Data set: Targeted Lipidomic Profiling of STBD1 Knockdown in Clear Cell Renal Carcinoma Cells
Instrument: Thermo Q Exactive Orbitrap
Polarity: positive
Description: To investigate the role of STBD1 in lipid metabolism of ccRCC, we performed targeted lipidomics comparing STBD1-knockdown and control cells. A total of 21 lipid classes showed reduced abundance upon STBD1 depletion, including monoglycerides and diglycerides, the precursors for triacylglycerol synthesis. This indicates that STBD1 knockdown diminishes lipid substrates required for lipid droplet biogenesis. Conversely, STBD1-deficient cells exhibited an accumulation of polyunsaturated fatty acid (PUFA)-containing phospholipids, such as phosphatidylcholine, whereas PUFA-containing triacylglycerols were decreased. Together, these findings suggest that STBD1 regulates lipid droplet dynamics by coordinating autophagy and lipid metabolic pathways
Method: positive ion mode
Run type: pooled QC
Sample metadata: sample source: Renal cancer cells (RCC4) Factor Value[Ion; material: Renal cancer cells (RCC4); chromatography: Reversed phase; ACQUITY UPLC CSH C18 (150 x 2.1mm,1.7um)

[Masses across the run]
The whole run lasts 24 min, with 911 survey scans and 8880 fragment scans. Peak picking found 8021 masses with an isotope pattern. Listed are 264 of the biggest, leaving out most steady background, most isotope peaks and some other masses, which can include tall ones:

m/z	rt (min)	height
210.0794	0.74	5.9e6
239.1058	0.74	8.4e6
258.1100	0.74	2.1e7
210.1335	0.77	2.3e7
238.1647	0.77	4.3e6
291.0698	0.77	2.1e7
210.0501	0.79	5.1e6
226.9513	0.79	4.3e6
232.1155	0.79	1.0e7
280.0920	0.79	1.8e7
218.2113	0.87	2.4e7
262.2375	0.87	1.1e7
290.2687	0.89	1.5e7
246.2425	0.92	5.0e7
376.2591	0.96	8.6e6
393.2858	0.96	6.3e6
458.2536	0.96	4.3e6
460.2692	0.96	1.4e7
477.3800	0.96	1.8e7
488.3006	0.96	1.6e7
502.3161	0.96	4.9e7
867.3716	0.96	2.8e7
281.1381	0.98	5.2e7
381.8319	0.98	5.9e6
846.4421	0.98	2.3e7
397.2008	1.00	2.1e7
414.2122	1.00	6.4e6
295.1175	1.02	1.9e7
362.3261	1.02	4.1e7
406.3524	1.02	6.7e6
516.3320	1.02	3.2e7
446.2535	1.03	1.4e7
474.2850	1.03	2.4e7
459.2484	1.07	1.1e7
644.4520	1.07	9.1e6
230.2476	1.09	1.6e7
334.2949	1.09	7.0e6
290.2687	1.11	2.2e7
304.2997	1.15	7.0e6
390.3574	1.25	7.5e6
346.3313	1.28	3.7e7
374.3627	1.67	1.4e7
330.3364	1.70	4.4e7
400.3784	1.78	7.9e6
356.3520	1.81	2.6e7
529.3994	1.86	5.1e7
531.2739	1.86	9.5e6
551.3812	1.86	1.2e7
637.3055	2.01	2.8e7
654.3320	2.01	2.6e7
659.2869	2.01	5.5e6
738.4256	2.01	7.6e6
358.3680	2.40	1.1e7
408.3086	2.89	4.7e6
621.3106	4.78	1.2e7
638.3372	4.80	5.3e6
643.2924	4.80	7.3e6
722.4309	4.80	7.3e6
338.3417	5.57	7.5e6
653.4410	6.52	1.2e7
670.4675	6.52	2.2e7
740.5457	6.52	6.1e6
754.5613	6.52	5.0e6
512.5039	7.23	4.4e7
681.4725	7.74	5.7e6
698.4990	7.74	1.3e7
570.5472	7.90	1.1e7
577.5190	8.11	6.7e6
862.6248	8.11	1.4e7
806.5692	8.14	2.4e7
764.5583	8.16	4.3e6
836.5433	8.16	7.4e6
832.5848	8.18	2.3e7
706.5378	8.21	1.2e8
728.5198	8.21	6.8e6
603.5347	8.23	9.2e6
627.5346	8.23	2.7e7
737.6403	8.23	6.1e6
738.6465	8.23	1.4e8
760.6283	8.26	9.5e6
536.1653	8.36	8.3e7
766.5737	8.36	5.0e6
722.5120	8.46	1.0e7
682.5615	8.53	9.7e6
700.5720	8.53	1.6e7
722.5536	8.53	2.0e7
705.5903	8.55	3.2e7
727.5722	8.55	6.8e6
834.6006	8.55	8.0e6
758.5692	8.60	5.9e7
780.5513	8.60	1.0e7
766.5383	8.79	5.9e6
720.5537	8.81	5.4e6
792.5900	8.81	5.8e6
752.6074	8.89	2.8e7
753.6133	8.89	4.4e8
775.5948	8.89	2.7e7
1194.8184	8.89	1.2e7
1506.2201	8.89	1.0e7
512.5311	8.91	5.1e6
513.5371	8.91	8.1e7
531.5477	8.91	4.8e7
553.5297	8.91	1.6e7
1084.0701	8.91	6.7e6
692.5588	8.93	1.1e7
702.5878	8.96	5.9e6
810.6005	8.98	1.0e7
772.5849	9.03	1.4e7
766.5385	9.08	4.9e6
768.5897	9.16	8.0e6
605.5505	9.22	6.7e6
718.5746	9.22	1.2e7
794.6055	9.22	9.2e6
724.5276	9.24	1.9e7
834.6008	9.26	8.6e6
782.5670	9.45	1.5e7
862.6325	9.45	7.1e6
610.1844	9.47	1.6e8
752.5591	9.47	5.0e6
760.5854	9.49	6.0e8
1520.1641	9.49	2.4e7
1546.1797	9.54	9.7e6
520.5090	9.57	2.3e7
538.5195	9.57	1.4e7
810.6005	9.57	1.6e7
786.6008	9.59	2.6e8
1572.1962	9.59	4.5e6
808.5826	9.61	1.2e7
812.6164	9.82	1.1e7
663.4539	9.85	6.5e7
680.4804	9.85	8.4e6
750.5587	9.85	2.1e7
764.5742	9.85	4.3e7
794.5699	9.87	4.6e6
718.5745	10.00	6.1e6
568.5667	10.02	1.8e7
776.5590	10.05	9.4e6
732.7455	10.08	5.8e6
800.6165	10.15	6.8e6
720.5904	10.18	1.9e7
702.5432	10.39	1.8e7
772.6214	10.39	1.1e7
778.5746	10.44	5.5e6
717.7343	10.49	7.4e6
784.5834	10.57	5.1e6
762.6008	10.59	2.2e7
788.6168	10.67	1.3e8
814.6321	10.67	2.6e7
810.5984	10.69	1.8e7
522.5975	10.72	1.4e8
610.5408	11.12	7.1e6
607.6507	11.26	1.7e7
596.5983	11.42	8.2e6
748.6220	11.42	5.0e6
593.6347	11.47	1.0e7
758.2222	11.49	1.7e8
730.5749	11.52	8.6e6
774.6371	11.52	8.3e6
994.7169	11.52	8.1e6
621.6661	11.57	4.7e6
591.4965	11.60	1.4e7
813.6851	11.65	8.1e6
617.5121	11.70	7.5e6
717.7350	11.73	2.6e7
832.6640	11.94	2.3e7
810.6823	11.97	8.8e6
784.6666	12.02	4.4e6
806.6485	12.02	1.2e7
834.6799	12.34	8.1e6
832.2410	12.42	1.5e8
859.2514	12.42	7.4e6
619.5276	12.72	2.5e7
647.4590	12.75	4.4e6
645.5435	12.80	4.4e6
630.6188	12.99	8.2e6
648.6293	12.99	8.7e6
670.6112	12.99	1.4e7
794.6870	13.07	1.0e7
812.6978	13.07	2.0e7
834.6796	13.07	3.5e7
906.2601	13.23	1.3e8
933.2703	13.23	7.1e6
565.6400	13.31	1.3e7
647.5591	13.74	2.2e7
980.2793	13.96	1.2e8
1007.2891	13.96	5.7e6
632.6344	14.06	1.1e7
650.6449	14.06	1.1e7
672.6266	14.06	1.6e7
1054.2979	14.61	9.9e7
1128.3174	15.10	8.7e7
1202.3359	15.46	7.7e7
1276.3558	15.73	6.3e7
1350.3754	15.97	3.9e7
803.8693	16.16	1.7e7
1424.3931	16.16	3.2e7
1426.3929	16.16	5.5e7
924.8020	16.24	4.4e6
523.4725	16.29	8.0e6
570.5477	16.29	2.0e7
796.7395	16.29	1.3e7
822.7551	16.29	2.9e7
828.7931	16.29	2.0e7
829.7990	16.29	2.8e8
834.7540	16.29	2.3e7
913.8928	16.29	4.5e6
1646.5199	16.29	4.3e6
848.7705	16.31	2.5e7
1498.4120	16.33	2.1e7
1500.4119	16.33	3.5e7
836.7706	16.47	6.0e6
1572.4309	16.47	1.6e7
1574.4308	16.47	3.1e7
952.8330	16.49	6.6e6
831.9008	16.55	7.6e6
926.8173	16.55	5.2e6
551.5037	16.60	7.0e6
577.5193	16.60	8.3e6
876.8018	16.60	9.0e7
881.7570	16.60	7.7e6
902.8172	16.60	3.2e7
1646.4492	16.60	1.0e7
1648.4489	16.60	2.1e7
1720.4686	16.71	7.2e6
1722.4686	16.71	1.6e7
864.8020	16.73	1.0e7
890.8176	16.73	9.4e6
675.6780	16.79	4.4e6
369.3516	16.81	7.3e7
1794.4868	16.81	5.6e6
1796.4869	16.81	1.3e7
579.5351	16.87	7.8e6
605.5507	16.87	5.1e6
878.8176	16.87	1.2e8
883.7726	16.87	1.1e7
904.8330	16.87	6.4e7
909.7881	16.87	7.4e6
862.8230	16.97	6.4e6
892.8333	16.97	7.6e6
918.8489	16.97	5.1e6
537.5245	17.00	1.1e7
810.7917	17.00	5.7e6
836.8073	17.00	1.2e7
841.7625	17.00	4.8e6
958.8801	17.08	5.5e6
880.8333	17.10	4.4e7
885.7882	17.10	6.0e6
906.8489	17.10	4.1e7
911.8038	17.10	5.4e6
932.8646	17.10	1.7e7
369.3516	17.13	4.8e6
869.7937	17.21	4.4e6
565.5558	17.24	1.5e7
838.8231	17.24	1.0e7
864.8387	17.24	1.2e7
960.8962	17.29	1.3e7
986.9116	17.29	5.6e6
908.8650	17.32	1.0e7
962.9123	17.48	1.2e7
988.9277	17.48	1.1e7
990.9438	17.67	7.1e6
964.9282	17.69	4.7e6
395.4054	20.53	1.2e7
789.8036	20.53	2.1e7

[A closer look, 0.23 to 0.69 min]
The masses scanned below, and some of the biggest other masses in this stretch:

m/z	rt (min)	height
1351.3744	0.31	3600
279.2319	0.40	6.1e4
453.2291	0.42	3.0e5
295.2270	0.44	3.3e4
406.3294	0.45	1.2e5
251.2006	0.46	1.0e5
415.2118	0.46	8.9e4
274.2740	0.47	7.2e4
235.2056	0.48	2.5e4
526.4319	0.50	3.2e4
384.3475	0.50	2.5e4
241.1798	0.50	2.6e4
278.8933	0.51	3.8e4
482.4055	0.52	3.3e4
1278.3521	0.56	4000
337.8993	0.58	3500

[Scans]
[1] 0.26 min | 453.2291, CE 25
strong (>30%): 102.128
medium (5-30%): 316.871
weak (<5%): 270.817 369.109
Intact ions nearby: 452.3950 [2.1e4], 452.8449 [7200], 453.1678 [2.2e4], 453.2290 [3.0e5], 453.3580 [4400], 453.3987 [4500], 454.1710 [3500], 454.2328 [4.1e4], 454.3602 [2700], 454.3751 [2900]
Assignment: By mass alone: 102.128 C6H16N+. Candidate ion formulas, none certain: C28H29N4O2+, score 0.15.

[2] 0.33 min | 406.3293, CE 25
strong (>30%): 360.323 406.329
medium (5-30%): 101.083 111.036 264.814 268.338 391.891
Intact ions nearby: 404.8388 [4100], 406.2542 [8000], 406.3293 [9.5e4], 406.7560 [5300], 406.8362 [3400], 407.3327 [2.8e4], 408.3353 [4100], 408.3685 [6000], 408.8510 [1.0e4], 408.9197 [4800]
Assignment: Ion formula probably C23H45NNaO3+. This scan alone may not settle the call.

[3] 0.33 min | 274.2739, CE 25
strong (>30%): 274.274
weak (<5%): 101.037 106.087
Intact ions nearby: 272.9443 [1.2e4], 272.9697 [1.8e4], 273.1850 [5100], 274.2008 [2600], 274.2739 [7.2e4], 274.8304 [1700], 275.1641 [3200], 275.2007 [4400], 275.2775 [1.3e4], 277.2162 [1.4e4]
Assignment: Ion formula probably C16H36NO2+. This scan alone may not settle the call. Confidence 0.75.
Structure candidates for C16H32O2 [M+NH4]+, most likely first: Palmitic acid, CCCCCCCCCCCCCCCC(=O)O (28%); other (72%)
Peak formulas, by exact mass: m/z 106.087 C4H12NO2+; m/z 274.274 precursor

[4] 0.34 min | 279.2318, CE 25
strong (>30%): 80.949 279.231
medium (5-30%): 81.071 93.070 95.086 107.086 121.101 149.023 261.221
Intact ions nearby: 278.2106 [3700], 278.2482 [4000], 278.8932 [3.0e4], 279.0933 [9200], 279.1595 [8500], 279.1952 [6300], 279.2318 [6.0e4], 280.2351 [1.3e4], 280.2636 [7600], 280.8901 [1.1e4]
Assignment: Composition C18H31O2+; not identified further. The spectrum may be mixed.

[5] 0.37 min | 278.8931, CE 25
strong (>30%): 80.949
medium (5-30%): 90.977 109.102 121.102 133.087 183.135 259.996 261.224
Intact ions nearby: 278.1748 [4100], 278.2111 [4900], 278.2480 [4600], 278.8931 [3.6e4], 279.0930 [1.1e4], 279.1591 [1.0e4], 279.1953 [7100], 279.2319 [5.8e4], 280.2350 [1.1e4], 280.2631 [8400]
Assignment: Reads as inorganic or metal-containing ion. This scan alone may not settle the call. Confidence 0.78. The spectrum may be mixed.

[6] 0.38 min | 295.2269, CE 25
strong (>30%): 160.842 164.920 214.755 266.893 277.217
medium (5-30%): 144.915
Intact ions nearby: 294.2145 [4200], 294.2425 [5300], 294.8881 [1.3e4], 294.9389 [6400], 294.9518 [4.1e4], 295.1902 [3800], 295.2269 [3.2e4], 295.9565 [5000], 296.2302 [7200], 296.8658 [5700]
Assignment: Ion formula probably C18H31O3+. This scan alone may not settle the call. Much of the strong signal is not assigned to this ion. The spectrum may be mixed.

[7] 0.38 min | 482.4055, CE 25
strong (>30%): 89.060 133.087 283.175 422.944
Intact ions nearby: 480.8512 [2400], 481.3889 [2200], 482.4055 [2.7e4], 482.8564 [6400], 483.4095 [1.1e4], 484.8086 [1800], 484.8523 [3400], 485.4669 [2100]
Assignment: Ion C25H56NO7+, likely [M+NH4]+ of C25H52O7; structure open. Confidence 0.91. Class: Organooxygen compounds. This scan alone may not settle the call.
Structure candidates for C25H52O7 [M+NH4]+, most likely first: CCCCCCCCCCCCCOCCOCCOCCOCCOCCOCCO (23%); CCCCCCCCCCCC(C)OCCOCCOCCOCCOCCOCCO (in silico) (5%); other (72%)

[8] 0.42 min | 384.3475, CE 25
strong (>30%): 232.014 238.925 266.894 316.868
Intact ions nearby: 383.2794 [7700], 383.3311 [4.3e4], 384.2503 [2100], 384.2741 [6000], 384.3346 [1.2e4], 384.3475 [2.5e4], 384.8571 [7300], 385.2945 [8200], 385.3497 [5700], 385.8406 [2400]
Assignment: Ion formula probably C23H46NO3+. Much of the strong signal is not assigned to this ion.

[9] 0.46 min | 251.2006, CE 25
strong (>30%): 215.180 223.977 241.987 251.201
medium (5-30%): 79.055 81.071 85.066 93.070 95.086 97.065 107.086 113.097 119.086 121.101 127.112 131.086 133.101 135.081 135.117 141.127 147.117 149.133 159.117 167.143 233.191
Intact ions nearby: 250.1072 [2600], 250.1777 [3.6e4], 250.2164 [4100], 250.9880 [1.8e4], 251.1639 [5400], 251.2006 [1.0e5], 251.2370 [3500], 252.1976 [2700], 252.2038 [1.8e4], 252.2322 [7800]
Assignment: Composition C16H27O2+; not identified further. Confidence 0.91.
Peak formulas, by exact mass: m/z 79.055 C6H7+; m/z 81.071 C6H9+; m/z 85.066 C5H9O+; m/z 93.070 C7H9+; m/z 95.086 C7H11+; m/z 97.065 C6H9O+; m/z 107.086 C8H11+; m/z 113.097 C7H13O+; m/z 119.086 C9H11+; m/z 121.101 C9H13+; m/z 127.112 C8H15O+; m/z 131.086 C10H11+; m/z 133.101 C10H13+; m/z 135.081 C9H11O+; m/z 135.117 C10H15+; m/z 141.127 C9H17O+; m/z 147.117 C11H15+; m/z 149.133 C11H17+; m/z 215.180 C16H23+ (loss of 2 H2O); m/z 233.191 C16H25O+ (loss of H2O); m/z 251.201 precursor

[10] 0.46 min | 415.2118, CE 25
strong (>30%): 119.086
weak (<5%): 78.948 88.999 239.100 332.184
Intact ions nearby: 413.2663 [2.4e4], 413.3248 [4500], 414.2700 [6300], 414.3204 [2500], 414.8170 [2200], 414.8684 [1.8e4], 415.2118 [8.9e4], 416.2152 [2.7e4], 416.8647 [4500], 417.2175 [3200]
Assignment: Ion formula probably C24H31O6+. Confidence 0.77.
Peak formulas, by exact mass: m/z 119.086 C9H11+

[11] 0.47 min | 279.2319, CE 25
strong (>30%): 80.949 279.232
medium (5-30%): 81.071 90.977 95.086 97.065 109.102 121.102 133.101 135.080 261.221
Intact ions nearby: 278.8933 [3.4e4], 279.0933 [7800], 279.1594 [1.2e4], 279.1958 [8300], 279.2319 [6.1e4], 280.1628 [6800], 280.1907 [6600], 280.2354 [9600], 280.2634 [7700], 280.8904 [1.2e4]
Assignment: Composition C18H31O2+; not identified further. The spectrum may be mixed.

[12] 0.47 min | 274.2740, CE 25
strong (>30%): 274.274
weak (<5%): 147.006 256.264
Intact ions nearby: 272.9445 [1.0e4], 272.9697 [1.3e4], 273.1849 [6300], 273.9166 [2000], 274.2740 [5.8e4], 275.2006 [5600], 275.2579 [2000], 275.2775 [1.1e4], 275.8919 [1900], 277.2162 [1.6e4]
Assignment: Ion formula probably C16H36NO2+. This scan alone may not settle the call. Confidence 0.75.
Peak formulas, by exact mass: m/z 256.264 C16H34NO+ (loss of H2O); m/z 274.274 precursor

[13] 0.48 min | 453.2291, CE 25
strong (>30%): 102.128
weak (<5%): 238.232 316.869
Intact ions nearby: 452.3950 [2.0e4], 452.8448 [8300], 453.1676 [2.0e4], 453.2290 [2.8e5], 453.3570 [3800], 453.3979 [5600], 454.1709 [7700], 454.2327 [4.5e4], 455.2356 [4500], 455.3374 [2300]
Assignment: By mass alone: 102.128 C6H16N+. Candidate ion formulas, none certain: C28H29N4O2+, score 0.09.

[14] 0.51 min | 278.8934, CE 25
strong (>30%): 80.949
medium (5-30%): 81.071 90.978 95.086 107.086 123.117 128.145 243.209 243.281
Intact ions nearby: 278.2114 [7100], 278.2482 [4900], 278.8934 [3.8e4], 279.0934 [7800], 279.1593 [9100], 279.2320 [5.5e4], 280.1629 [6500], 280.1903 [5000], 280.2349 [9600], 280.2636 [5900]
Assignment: Reads as inorganic or metal-containing ion. This scan alone may not settle the call. Confidence 0.78. The spectrum may be mixed.

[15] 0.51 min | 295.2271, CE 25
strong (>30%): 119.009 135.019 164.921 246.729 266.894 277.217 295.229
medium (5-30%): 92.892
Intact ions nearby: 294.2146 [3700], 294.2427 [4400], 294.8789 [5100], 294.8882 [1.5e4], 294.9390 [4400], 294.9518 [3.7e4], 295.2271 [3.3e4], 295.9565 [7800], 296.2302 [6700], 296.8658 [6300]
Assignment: Ion formula probably C18H31O3+. This scan alone may not settle the call. Much of the strong signal is not assigned to this ion. The spectrum may be mixed.

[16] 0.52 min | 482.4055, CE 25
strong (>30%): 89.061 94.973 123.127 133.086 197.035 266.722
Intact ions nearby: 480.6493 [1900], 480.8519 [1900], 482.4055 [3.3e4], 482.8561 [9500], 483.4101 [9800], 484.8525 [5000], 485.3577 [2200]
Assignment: Ion C25H56NO7+, likely [M+NH4]+ of C25H52O7; structure open. Confidence 0.91. Class: Organooxygen compounds. This scan alone may not settle the call.
Structure candidates for C25H52O7 [M+NH4]+, most likely first: CCCCCCCCCCCCCOCCOCCOCCOCCOCCOCCO (23%); CCCCCCCCCCCC(C)OCCOCCOCCOCCOCCOCCO (in silico) (5%); other (72%)

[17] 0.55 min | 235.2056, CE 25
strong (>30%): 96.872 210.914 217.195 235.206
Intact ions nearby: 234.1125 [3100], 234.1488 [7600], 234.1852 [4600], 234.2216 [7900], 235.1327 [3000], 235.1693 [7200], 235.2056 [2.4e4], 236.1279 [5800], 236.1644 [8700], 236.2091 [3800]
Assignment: Ion formula probably C16H27O+.

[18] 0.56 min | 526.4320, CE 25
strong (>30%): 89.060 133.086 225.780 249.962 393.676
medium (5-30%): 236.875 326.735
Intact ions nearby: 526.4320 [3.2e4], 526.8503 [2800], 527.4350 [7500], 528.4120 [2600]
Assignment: Ion formula probably C27H60NO8+. Confidence 0.59.

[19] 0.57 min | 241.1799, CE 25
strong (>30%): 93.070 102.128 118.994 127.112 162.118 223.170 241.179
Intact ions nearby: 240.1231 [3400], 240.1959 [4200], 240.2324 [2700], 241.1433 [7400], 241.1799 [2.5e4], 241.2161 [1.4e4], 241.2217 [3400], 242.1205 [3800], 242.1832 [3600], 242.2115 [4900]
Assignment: Ion formula probably C14H25O3+. Confidence 0.86. The spectrum may be mixed.
Structure candidates for C14H24O3 [M+H]+, most likely first: 4,10-dimethyl-5,7,9-trioxadispiro[5.1.58.26]pentadecane, CC1CCCC2(CCC3(CCCC(C)O3)O2)O1 (9%); 2,8,13-trioxatricyclo[10.5.0.03,9]heptadecane, C1CCC2OC3CCCCOC3CCC2OC1 (4%); 5-hydroxy-3,4-dimethyl-5-octylfuran-2-one, CCCCCCCCC1(O)OC(=O)C(C)=C1C (4%); other (83%)
Peak formulas, by exact mass: m/z 93.070 C7H9+; m/z 127.112 C8H15O+; m/z 223.170 C14H23O2+ (loss of H2O); m/z 241.179 precursor

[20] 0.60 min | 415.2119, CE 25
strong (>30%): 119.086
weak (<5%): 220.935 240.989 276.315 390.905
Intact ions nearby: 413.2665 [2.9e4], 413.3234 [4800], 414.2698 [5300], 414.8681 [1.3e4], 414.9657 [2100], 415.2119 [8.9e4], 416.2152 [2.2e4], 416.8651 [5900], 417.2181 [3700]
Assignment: Ion formula probably C24H31O6+. Confidence 0.69.
Structure candidates for C24H30O6 [M+H]+, most likely first: Dimethyldibenzylidene sorbitol, Cc1ccc(C2OC3COC(c4ccc(C)c(C)c4)OC3C(C(O)CO)O2)cc1C (23%); CCc1ccc(C2OC3COC(c4ccc(CC)cc4)OC3C(C(O)CO)O2)cc1 (7%); other (70%)
Peak formulas, by exact mass: m/z 119.086 C9H11+

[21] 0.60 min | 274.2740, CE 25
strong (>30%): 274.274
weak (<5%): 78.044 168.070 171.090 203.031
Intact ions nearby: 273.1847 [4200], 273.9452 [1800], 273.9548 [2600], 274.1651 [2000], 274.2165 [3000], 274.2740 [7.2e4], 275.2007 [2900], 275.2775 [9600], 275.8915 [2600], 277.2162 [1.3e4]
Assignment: Ion formula probably C16H36NO2+.

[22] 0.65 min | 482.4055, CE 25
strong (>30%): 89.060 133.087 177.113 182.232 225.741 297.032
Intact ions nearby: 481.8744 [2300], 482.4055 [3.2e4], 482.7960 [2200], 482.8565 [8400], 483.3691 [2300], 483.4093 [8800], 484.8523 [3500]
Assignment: Ion C25H56NO7+, likely [M+NH4]+ of C25H52O7; structure open. Confidence 0.91. Class: Organooxygen compounds. This scan alone may not settle the call.
Structure candidates for C25H52O7 [M+NH4]+, most likely first: CCCCCCCCCCCCCOCCOCCOCCOCCOCCOCCO (23%); CCCCCCCCCCCC(C)OCCOCCOCCOCCOCCOCCO (in silico) (5%); other (72%)

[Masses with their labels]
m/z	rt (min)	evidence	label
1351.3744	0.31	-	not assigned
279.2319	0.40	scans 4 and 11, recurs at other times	probably C18H31O2+ (the spectrum may be mixed) (perhaps background, or a peak's tail)
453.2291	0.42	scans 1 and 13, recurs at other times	not assigned (perhaps background, or a peak's tail)
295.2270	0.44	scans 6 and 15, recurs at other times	tentatively C18H31O3+ (the spectrum may be mixed) (perhaps background, or a peak's tail)
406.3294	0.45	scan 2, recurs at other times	tentatively C23H45NNaO3+ (perhaps background, or a peak's tail)
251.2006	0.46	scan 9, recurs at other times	C16H27O2+ (perhaps background, or a peak's tail)
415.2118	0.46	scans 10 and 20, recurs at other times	tentatively C24H31O6+ (perhaps background, or a peak's tail)
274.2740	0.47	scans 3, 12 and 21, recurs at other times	tentatively C16H36NO2+ (perhaps background, or a peak's tail)
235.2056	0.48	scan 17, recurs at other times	tentatively C16H27O+ (perhaps background, or a peak's tail)
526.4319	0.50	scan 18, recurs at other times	tentatively C27H60NO8+ (perhaps background, or a peak's tail)
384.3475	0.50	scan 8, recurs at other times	tentatively C23H46NO3+ (the spectrum may be mixed) (perhaps background, or a peak's tail)
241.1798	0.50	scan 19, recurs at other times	tentatively C14H25O3+ (the spectrum may be mixed) (perhaps background, or a peak's tail)
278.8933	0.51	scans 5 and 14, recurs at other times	probably an inorganic or metal-containing ion (perhaps background, or a peak's tail)
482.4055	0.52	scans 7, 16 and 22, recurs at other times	probably C25H52O7 [M+NH4]+ (perhaps background, or a peak's tail)
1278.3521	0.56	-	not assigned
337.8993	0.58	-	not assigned